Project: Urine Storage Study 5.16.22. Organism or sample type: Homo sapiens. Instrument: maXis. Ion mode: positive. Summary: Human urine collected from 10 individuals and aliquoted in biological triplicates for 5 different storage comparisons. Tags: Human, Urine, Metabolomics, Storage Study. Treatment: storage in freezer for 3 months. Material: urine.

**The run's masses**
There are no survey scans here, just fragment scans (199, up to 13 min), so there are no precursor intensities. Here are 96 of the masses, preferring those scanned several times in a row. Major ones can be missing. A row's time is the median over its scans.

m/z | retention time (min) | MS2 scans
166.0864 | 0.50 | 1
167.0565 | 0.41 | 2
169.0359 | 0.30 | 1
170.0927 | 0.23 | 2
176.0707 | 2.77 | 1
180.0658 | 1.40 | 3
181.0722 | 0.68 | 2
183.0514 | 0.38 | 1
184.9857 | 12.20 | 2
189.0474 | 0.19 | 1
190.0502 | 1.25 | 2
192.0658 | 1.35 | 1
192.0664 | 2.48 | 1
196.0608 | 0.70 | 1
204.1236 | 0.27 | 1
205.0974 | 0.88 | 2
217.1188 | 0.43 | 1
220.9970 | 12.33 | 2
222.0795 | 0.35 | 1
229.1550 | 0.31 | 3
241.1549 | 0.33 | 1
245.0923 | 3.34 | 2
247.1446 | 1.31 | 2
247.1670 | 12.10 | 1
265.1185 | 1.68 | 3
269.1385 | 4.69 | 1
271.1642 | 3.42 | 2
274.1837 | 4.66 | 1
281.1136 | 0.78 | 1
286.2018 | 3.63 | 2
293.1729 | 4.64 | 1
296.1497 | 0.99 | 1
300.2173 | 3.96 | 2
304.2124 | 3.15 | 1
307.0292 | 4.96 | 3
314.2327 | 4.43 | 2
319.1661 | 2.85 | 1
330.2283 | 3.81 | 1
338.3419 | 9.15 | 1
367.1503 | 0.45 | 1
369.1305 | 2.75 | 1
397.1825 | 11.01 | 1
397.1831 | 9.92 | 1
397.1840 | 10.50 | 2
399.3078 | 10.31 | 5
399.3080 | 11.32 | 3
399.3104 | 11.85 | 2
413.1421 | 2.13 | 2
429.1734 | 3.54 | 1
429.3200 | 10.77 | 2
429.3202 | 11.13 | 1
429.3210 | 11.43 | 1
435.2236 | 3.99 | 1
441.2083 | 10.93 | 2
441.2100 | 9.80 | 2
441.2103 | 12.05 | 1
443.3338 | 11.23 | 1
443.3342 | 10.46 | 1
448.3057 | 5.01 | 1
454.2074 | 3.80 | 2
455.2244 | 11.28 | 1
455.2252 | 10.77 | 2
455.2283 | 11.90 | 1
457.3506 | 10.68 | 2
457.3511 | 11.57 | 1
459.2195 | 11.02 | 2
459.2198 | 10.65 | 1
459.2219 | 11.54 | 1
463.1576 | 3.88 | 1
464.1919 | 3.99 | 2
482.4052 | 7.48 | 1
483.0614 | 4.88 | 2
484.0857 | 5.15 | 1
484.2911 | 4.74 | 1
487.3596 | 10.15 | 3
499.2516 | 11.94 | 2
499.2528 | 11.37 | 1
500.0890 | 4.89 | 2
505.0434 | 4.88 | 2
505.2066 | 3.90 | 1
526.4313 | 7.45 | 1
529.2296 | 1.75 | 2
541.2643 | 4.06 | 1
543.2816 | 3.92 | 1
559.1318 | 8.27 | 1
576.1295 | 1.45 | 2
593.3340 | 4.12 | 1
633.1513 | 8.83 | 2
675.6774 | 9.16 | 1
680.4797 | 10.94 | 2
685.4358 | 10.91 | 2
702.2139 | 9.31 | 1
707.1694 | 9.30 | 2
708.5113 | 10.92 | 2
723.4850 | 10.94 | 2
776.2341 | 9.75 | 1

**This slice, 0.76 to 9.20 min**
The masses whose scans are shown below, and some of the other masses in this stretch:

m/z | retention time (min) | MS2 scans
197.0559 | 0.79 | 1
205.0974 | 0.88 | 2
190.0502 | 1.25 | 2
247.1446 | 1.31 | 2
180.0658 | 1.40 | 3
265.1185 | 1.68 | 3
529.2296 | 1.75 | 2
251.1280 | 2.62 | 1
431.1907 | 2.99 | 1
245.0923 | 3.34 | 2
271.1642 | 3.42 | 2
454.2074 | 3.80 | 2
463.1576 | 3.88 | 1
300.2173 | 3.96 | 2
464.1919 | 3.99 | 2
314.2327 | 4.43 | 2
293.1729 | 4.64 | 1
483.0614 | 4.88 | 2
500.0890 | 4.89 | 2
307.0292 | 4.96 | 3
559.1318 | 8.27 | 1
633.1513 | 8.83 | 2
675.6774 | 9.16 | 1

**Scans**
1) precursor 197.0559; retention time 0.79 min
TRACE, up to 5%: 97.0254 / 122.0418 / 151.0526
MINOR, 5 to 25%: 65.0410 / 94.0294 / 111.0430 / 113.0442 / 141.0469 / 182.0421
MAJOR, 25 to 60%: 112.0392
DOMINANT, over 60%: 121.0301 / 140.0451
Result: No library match. No confident formula. By mass alone: 140.0451 C5H6N3O2+, 112.0392 C5H6NO2+, 94.0294 C5H4NO+.

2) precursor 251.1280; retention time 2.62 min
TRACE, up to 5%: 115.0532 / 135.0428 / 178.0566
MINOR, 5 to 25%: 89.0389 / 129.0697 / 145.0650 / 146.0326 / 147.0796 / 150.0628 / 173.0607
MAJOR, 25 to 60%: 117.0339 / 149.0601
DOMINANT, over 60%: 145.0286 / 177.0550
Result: C14H19O4+; most likely C14H18O4 as [M+H]+. No structure assigned.
Peaks: 89.0389: C7H5+; 117.0339: C8H5O+; 129.0697: C10H9+; 145.0650: C10H9O+; 147.0796: C10H11O+; 149.0601: C9H9O2+; 173.0607: C11H9O2+; 177.0550: C10H9O3+ (C4H10O lost)
Ranked candidates for C14H18O4 [M+H]+: butyl (E)-3-(4-hydroxy-3-methoxyphenyl)prop-2-enoate, CCCCOC(=O)C=Cc1ccc(O)c(OC)c1: 0.18; COc1cc(C=CC(=O)OCC(C)C)ccc1O: 0.13; butan-2-yl (E)-3-(4-hydroxy-3-methoxyphenyl)prop-2-enoate, CCC(C)OC(=O)C=Cc1ccc(O)c(OC)c1: 0.11; tert-butyl (E)-3-(4-hydroxy-3-methoxyphenyl)prop-2-enoate, COc1cc(C=CC(=O)OC(C)(C)C)ccc1O: 0.09; COc1ccc(C=CC(=O)OCC(C)C)cc1O: 0.03; not listed: 0.46

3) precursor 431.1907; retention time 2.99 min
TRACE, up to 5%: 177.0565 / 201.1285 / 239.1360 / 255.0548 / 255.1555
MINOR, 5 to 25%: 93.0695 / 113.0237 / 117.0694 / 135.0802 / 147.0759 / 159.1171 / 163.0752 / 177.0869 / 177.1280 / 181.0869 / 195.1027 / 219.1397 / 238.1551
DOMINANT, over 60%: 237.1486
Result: C20H31O10+; most likely C20H30O10 as [M+H]+. No structure assigned.
Peaks: 93.0695: C7H9+; 113.0237: C5H5O3+; 117.0694: C9H9+; 135.0802: C9H11O+; 159.1171: C12H15+; 163.0752: C10H11O2+; 177.1280: C12H17O+; 181.0869: C10H13O3+; 201.1285: C14H17O+; 237.1486: C14H21O3+

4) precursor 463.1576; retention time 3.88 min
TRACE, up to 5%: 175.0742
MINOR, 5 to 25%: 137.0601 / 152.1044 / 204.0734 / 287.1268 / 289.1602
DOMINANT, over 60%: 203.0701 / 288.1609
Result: C21H28NaO10+; most likely C21H28O10 as [M+Na]+. No structure assigned. A better scan would help confirm this.
Peaks: 137.0601: C8H9O2+; 203.0701: C12H11O3+; 287.1268: C17H19O4+
Ranked candidates for C21H28O10 [M+Na]+: gamma-CEHC glucuronide, Cc1c(OC2OC(C(=O)O)C(O)C(O)C2O)cc2c(c1C)OC(C)(CCC(=O)O)CC2: 0.36; not listed: 0.64

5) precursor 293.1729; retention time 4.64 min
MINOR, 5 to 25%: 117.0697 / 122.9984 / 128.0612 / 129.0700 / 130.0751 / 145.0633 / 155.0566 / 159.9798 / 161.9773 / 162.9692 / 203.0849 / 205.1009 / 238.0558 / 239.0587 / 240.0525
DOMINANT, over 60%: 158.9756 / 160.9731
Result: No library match. No confident formula. By mass alone: 129.0700 C10H9+, 117.0697 C9H9+.

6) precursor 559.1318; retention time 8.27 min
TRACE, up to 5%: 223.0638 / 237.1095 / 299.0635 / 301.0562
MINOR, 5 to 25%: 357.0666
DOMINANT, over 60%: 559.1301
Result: Reads as siloxane background ion. A better scan would help confirm this.

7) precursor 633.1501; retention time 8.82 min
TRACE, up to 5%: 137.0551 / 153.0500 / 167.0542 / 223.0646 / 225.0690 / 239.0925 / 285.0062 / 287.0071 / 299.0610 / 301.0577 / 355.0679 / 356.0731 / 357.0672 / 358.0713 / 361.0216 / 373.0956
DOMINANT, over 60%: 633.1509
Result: Reads as siloxane background ion. A better scan would help confirm this.

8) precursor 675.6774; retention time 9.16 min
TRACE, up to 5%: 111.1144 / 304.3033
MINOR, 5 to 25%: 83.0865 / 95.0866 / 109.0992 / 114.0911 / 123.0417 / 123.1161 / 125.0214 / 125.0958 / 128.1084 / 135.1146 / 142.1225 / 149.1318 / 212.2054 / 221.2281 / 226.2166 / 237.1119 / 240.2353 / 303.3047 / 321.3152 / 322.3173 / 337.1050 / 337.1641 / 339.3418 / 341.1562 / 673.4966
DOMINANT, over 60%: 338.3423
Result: Composition C44H87N2O2+; not identified further. A better scan would help confirm this.
Peaks: 83.0865: C6H11+; 114.0911: C6H12NO+; 123.1161: C9H15+; 125.0958: C8H13O+; 142.1225: C8H16NO+; 149.1318: C11H17+; 226.2166: C14H28NO+; 303.3047: C22H39+; 321.3152: C22H41O+; 338.3423: C22H44NO+

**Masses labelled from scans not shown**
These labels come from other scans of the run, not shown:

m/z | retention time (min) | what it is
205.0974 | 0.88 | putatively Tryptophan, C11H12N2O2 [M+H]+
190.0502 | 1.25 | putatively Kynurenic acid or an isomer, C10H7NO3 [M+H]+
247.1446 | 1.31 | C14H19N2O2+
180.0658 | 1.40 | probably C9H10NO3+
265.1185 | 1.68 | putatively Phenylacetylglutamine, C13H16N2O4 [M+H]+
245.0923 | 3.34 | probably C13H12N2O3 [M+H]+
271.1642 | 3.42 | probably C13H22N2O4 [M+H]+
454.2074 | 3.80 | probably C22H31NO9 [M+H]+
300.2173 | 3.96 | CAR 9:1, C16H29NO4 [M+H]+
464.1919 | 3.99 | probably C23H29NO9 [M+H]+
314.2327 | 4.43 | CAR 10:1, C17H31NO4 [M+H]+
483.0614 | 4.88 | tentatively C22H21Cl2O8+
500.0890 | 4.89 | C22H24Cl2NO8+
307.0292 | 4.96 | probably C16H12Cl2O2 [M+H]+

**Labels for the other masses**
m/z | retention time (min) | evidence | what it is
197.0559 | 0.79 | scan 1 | unknown
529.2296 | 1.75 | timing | probably [2M+H]+ of the molecule that gives 265.1185 (putatively Phenylacetylglutamine)
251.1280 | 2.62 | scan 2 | probably C14H18O4 [M+H]+
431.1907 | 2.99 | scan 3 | probably C20H30O10 [M+H]+
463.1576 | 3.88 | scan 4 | probably C21H28O10 [M+Na]+
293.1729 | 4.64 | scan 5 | unknown
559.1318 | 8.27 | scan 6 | probably a siloxane background ion
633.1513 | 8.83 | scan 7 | probably a siloxane background ion
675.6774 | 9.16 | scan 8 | probably C44H87N2O2+

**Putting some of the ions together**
- At 1.68 min, 2 masses probably come from one molecule, putatively Phenylacetylglutamine (C13H16N2O4): 265.1185 [M+H]+ and 529.2296 [2M+H]+.